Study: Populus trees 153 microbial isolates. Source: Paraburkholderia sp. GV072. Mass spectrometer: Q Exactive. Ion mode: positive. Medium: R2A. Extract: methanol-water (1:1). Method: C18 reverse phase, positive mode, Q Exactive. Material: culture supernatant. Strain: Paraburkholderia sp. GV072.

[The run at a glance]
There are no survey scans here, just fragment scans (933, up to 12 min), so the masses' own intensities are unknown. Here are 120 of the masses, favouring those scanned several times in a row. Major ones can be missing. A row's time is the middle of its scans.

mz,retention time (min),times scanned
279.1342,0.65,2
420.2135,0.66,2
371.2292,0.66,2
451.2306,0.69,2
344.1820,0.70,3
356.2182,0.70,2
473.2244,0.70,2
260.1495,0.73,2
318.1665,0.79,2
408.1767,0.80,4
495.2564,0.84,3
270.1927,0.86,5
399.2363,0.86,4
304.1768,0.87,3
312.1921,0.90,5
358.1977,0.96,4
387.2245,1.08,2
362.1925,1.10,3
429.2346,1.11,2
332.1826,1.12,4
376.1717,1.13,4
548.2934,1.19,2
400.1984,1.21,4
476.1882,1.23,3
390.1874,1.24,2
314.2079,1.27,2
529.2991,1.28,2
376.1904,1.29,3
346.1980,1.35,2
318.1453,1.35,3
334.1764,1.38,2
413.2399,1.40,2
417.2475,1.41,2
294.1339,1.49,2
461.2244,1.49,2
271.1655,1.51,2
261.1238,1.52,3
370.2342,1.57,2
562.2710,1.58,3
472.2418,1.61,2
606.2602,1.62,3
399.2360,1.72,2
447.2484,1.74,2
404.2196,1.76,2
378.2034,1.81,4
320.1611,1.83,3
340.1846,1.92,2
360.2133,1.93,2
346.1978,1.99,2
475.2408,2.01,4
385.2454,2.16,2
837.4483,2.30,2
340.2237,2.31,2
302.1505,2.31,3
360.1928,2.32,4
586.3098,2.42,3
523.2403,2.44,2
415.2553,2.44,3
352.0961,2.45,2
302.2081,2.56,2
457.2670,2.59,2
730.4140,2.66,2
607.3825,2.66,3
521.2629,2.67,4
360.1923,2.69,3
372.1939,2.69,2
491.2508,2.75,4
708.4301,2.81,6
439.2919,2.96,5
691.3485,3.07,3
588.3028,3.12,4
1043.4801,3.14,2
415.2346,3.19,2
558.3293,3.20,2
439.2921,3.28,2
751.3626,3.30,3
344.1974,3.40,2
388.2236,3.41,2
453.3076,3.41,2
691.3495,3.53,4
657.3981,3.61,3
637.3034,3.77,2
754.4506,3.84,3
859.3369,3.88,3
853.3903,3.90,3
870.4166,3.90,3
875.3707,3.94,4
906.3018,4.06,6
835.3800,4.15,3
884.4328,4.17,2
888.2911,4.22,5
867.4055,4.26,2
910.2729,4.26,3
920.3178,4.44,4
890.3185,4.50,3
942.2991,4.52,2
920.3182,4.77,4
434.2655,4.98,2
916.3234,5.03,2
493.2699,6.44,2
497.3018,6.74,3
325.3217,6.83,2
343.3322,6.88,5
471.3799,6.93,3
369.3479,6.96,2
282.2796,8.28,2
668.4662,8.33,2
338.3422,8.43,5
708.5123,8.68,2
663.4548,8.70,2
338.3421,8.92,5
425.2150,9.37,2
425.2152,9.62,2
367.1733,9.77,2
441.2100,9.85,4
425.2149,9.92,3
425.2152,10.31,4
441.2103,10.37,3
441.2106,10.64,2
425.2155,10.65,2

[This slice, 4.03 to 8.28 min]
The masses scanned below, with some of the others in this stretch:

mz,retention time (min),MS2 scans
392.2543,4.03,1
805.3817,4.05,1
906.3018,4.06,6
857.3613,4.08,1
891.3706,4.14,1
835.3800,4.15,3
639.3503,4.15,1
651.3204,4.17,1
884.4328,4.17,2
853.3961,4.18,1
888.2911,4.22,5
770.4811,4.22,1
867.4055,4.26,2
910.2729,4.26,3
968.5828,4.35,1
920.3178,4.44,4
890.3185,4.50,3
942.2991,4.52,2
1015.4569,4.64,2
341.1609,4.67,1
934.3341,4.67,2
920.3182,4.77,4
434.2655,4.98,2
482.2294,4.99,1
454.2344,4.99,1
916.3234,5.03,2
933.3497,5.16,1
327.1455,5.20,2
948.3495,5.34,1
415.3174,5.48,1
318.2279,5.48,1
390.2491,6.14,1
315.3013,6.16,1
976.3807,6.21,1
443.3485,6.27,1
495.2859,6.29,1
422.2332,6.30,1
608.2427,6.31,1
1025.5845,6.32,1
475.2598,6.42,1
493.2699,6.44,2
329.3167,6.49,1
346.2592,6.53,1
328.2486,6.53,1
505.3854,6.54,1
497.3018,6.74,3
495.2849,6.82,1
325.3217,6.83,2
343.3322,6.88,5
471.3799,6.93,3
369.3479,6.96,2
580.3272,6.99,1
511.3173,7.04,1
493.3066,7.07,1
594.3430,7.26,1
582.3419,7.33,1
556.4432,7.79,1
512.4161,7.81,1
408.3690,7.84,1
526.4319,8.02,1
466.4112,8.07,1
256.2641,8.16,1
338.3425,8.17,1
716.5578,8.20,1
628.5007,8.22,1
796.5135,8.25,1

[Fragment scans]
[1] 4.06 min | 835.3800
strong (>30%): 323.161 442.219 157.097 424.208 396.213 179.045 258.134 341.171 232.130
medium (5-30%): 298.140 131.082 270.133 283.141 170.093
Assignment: Fragments with one fitting formula: 170.093 C7H12N3O2+, 157.097 C7H13N2O2+, 131.082 C5H11N2O2+.

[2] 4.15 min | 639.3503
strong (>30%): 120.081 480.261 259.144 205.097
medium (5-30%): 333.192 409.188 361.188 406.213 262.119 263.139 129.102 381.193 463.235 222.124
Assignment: Unassigned.

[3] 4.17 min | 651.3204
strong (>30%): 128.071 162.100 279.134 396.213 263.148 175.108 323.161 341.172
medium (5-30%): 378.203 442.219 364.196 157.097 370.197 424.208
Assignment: Fragments with one fitting formula: 157.097 C7H13N2O2+, 128.071 C6H10NO2+.

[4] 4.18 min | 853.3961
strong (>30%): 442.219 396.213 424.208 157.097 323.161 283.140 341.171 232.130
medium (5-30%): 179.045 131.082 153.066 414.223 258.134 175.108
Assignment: Fragments with one fitting formula: 157.097 C7H13N2O2+, 153.066 C7H9N2O2+, 131.082 C5H11N2O2+.

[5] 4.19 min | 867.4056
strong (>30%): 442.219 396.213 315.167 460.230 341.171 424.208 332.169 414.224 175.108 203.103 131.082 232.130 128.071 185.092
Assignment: Tentative composition C33H59N10O17+.
Peak assignments: 128.071: C6H10NO2+ | 131.082: C5H11N2O2+ | 175.108: C7H15N2O3+ | 185.092: C8H13N2O3+ | 203.103: C8H15N2O4+ | 232.130: C9H18N3O4+ | 315.167: C13H23N4O5+ | 332.169: C13H24N4O6+• | 341.171: C16H25N2O6+ | 396.213: C19H30N3O6+ | 414.224: C19H32N3O7+ | 424.208: C20H30N3O7+ | 442.219: C20H32N3O8+

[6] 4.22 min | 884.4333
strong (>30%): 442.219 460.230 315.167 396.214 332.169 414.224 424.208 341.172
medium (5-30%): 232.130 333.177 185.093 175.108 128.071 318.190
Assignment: Fragments with one fitting formula: 128.071 C6H10NO2+.

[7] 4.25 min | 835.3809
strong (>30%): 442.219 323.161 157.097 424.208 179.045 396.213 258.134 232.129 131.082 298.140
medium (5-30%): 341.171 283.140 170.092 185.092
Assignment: Fragments with one fitting formula: 170.092 C7H12N3O2+, 157.097 C7H13N2O2+, 131.082 C5H11N2O2+.

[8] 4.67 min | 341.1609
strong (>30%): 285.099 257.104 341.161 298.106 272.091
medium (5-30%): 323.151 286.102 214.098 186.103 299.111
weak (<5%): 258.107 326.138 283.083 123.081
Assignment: Tentative composition C18H21N4O3+.
Peak assignments: 186.103: C11H12N3+ | 214.098: C12H12N3O+ | 257.104: C13H13N4O2+ (loss of C5H8O) | 272.091: C13H12N4O3+• | 285.099: C14H13N4O3+ (loss of C4H8) | 298.106: C15H14N4O3+• | 323.151: C18H19N4O2+ (loss of H2O) | 341.161: C18H21N4O3+ precursor

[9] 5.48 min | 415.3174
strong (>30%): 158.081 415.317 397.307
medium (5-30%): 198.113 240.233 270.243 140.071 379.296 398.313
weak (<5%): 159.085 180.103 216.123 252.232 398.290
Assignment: Tentative composition C22H43N2O5+.
Peak assignments: 140.071: C7H10NO2+ | 158.081: C7H12NO3+ | 198.113: C10H16NO3+ | 240.233: C15H30NO+ | 270.243: C16H32NO2+ | 379.296: C22H39N2O3+ (loss of 2 H2O) | 397.307: C22H41N2O4+ (loss of H2O) | 415.317: C22H43N2O5+ precursor

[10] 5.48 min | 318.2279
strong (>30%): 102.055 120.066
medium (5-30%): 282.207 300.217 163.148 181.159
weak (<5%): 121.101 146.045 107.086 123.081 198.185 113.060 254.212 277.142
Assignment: C16H32NO5+; most likely C16H31NO5 as [M+H]+. No structure assigned.
Peak assignments: 102.055: C4H8NO2+ | 163.148: C12H19+ | 181.159: C12H21O+ | 282.207: C16H28NO3+ (loss of 2 H2O) | 300.217: C16H30NO4+ (loss of H2O)

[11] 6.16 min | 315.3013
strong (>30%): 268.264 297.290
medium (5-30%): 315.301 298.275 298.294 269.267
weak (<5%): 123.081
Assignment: C18H39N2O2+; most likely C18H38N2O2 as [M+H]+. No structure assigned.
Peak assignments: 268.264: C17H34NO+ (loss of CH5NO) | 297.290: C18H37N2O+ (loss of H2O) | 298.275: C18H36NO2+ (loss of NH3) | 315.301: C18H39N2O2+ precursor

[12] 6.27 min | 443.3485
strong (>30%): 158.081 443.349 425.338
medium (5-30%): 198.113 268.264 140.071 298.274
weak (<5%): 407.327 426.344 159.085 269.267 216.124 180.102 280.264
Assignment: Tentative composition C24H47N2O5+.
Peak assignments: 140.071: C7H10NO2+ | 158.081: C7H12NO3+ | 198.113: C10H16NO3+ | 268.264: C17H34NO+ | 298.274: C18H36NO2+ | 407.327: C24H43N2O3+ (loss of 2 H2O) | 425.338: C24H45N2O4+ (loss of H2O) | 443.349: C24H47N2O5+ precursor

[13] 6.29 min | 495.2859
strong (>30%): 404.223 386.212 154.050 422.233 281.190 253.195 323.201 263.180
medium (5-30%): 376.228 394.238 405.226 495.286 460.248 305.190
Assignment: Ion formula C29H39N2O5+; adduct and structure open.
Peak assignments: 154.050: C7H8NO3+ | 253.195: C19H25+ | 263.180: C20H23+ | 281.190: C20H25O+ | 305.190: C22H25O+ | 323.201: C22H27O2+ | 376.228: C25H30NO2+ | 386.212: C26H28NO2+ | 394.238: C25H32NO3+ | 404.223: C26H30NO3+ (loss of C3H9NO2) | 422.233: C26H32NO4+ (loss of C3H7NO) | 460.248: C29H34NO4+ (loss of H2O + NH3) | 495.286: C29H39N2O5+ precursor

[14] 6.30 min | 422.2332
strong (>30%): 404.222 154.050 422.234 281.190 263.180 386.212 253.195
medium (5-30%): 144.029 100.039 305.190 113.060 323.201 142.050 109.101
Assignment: Ion formula C26H32NO4+; adduct and structure open.
Peak assignments: 100.039: C4H6NO2+ | 109.101: C8H13+ | 113.060: C6H9O2+ | 142.050: C6H8NO3+ | 144.029: C5H6NO4+ | 154.050: C7H8NO3+ | 253.195: C19H25+ | 263.180: C20H23+ | 281.190: C20H25O+ | 305.190: C22H25O+ | 323.201: C22H27O2+ (loss of C4H5NO2) | 386.212: C26H28NO2+ (loss of 2 H2O) | 404.222: C26H30NO3+ (loss of H2O) | 422.234: C26H32NO4+ precursor

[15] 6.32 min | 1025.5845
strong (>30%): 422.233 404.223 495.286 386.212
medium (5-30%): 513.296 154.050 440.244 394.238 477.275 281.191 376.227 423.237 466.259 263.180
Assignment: Ion formula C58H81N4O12+; adduct and structure open.
Peak assignments: 154.050: C7H8NO3+ | 263.180: C20H23+ | 281.191: C20H25O+ | 376.227: C25H30NO2+ | 386.212: C26H28NO2+ | 394.238: C25H32NO3+ | 404.223: C26H30NO3+ | 422.233: C26H32NO4+ | 440.244: C26H34NO5+ | 466.259: C28H36NO5+ | 477.275: C29H37N2O4+ | 495.286: C29H39N2O5+ | 513.296: C29H41N2O6+

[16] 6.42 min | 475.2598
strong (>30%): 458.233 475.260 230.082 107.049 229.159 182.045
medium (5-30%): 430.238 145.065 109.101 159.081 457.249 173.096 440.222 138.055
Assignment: Ion formula C29H35N2O4+; adduct and structure open.
Peak assignments: 107.049: C7H7O+ | 109.101: C8H13+ | 138.055: C7H8NO2+ | 145.065: C10H9O+ | 159.081: C11H11O+ | 173.096: C12H13O+ | 182.045: C8H8NO4+ | 229.159: C16H21O+ | 230.082: C13H12NO3+ | 430.238: C28H32NO3+ (loss of CH3NO) | 440.222: C29H30NO3+ (loss of H2O + NH3) | 457.249: C29H33N2O3+ (loss of H2O) | 458.233: C29H32NO4+ (loss of NH3) | 475.260: C29H35N2O4+ precursor

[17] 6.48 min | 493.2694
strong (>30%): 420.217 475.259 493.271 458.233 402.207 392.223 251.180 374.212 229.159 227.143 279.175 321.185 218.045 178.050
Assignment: C29H37N2O5+; most likely C29H36N2O5 as [M+H]+. No structure assigned.
Peak assignments: 178.050: C9H8NO3+ | 218.045: C11H8NO4+ | 227.143: C16H19O+ | 229.159: C16H21O+ | 251.180: C19H23+ | 279.175: C20H23O+ | 321.185: C22H25O2+ | 374.212: C25H28NO2+ | 392.223: C25H30NO3+ | 402.207: C26H28NO3+ (loss of C3H9NO2) | 420.217: C26H30NO4+ (loss of C3H7NO) | 458.233: C29H32NO4+ (loss of H2O + NH3) | 475.259: C29H35N2O4+ (loss of H2O) | 493.271: C29H37N2O5+ precursor

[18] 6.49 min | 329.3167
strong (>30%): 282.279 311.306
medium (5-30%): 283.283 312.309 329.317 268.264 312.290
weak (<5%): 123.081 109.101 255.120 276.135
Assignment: C19H41N2O2+; most likely C19H40N2O2 as [M+H]+. No structure assigned.
Peak assignments: 268.264: C17H34NO+ (loss of C2H7NO) | 282.279: C18H36NO+ (loss of CH5NO) | 311.306: C19H39N2O+ (loss of H2O) | 312.290: C19H38NO2+ (loss of NH3) | 329.317: C19H41N2O2+ precursor

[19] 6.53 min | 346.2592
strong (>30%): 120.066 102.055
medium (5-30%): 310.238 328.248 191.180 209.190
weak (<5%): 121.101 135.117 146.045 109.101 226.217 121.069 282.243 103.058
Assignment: C18H36NO5+; most likely C18H35NO5 as [M+H]+. No structure assigned.
Peak assignments: 102.055: C4H8NO2+ | 121.101: C9H13+ | 209.190: C14H25O+ | 310.238: C18H32NO3+ (loss of 2 H2O) | 328.248: C18H34NO4+ (loss of H2O)

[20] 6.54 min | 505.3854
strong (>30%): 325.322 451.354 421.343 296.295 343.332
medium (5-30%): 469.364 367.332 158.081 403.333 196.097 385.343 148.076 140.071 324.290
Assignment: C26H53N2O7+; most likely C26H52N2O7 as [M+H]+. No structure assigned.
Peak assignments: 140.071: C7H10NO2+ | 148.076: C9H10NO+ | 158.081: C7H12NO3+ | 196.097: C10H14NO3+ | 296.295: C19H38NO+ | 324.290: C20H38NO2+ | 325.322: C20H41N2O+ | 343.332: C20H43N2O2+ | 367.332: C22H43N2O2+ | 385.343: C22H45N2O3+ | 403.333: C25H43N2O2+ | 421.343: C25H45N2O3+ | 451.354: C26H47N2O4+ (loss of 3 H2O) | 469.364: C26H49N2O5+ (loss of 2 H2O)

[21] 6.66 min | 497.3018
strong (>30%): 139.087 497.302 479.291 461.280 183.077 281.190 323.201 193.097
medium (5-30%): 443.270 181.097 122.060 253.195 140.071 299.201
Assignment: C29H41N2O5+; most likely C29H40N2O5 as [M+H]+. No structure assigned.
Peak assignments: 122.060: C7H8NO+ | 139.087: C7H11N2O+ | 140.071: C7H10NO2+ | 181.097: C9H13N2O2+ | 183.077: C8H11N2O3+ | 193.097: C10H13N2O2+ | 253.195: C19H25+ | 281.190: C20H25O+ | 299.201: C20H27O2+ | 323.201: C22H27O2+ | 443.270: C29H35N2O2+ (loss of 3 H2O) | 461.280: C29H37N2O3+ (loss of 2 H2O) | 479.291: C29H39N2O4+ (loss of H2O) | 497.302: C29H41N2O5+ precursor

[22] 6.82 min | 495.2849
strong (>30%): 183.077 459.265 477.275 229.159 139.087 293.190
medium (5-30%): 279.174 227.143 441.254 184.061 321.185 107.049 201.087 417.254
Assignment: C29H39N2O5+; most likely C29H38N2O5 as [M+H]+. No structure assigned.
Peak assignments: 107.049: C7H7O+ | 139.087: C7H11N2O+ | 183.077: C8H11N2O3+ | 184.061: C8H10NO4+ | 201.087: C8H13N2O4+ | 227.143: C16H19O+ | 229.159: C16H21O+ | 279.174: C20H23O+ | 293.190: C21H25O+ | 321.185: C22H25O2+ | 417.254: C27H33N2O2+ (loss of C2H6O3) | 441.254: C29H33N2O2+ (loss of 3 H2O) | 459.265: C29H35N2O3+ (loss of 2 H2O) | 477.275: C29H37N2O4+ (loss of H2O)

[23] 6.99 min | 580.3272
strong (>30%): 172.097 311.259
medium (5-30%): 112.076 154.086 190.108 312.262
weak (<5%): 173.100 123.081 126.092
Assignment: Ion formula C27H51NO10P+; adduct and structure open.
Peak assignments: 112.076: C6H10NO+ | 154.086: C8H12NO2+ | 172.097: C8H14NO3+ | 190.108: C8H16NO4+ | 311.259: C19H35O3+

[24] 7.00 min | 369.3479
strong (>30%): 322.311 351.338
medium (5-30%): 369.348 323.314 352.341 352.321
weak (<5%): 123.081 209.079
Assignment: C22H45N2O2+; most likely C22H44N2O2 as [M+H]+. No structure assigned.
Peak assignments: 322.311: C21H40NO+ (loss of CH5NO) | 351.338: C22H43N2O+ (loss of H2O) | 352.321: C22H42NO2+ (loss of NH3) | 369.348: C22H45N2O2+ precursor

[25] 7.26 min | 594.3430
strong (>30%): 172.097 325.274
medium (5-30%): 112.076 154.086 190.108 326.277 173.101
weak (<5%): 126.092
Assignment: Tentative formulas, best first: C35H48NO7+ 0.80. If C35H48NO7+: assigned ions: 325.274 C20H37O3+, 190.108 C8H16NO4+, 172.097 C8H14NO3+, 154.086 C8H12NO2+, 112.076 C6H10NO+.

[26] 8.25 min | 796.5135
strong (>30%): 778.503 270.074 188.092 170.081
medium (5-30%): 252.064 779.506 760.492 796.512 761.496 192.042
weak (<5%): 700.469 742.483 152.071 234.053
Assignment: Precursor loses H2O to 778.503, 2 H2O to 760.492. Fragments with one fitting formula: 170.081 C8H12NO3+.

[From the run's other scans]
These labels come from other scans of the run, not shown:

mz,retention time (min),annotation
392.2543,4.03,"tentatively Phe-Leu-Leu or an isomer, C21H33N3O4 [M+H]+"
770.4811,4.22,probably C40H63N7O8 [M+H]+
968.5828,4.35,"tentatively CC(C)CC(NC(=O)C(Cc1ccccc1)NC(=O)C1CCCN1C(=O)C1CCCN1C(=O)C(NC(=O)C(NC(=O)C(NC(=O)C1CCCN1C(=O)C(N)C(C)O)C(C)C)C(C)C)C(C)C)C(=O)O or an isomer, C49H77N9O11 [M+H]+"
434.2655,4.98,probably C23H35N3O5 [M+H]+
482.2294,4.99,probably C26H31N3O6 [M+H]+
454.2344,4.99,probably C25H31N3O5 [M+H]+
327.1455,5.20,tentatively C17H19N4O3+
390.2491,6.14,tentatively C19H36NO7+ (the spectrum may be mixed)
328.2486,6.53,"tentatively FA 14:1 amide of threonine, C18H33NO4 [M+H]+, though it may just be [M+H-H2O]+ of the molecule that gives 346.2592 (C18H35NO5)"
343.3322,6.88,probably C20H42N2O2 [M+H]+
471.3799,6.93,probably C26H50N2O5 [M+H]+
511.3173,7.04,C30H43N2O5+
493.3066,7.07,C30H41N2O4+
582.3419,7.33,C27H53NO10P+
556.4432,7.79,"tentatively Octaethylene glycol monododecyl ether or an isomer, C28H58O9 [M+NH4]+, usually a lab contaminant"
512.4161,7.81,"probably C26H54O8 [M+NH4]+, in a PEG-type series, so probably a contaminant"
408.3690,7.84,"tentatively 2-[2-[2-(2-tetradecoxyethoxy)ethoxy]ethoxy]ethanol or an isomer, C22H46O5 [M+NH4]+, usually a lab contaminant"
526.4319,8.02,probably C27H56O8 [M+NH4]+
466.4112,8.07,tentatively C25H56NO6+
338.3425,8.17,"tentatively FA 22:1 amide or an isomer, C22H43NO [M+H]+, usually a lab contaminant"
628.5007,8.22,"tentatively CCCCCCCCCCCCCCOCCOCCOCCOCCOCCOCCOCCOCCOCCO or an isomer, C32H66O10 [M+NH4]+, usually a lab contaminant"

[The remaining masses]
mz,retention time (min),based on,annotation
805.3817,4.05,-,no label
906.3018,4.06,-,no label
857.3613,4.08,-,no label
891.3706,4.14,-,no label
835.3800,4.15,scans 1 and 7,no label
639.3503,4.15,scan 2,no label
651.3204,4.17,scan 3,no label
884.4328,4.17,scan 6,no label
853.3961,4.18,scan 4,no label
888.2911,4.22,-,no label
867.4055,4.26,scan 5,tentatively C33H59N10O17+
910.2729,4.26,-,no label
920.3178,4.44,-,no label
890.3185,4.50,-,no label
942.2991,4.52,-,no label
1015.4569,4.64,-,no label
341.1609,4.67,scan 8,tentatively C18H21N4O3+
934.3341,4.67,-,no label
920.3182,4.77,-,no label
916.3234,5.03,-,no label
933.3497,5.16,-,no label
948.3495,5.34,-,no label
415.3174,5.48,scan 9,tentatively C22H43N2O5+
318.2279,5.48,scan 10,probably C16H31NO5 [M+H]+
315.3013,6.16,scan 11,probably C18H38N2O2 [M+H]+
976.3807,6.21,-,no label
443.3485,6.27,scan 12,tentatively C24H47N2O5+
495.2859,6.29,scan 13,C29H39N2O5+
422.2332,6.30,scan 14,C26H32NO4+
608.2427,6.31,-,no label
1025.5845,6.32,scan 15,C58H81N4O12+
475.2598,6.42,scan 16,C29H35N2O4+
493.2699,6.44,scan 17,probably C29H36N2O5 [M+H]+
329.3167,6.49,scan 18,probably C19H40N2O2 [M+H]+
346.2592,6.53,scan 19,probably C18H35NO5 [M+H]+
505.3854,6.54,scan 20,probably C26H52N2O7 [M+H]+
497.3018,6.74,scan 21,probably C29H40N2O5 [M+H]+
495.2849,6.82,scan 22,probably C29H38N2O5 [M+H]+
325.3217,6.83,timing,probably [M+H-H2O]+ of the molecule that gives 343.3322 (C20H42N2O2)
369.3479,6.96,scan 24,probably C22H44N2O2 [M+H]+
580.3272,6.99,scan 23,C27H51NO10P+
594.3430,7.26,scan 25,no label
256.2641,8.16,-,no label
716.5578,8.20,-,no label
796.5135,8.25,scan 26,no label

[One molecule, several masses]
- At 6.88 min, 2 masses probably come from one molecule, C20H42N2O2: 343.3322 [M+H]+ and 325.3217 [M+H-H2O]+.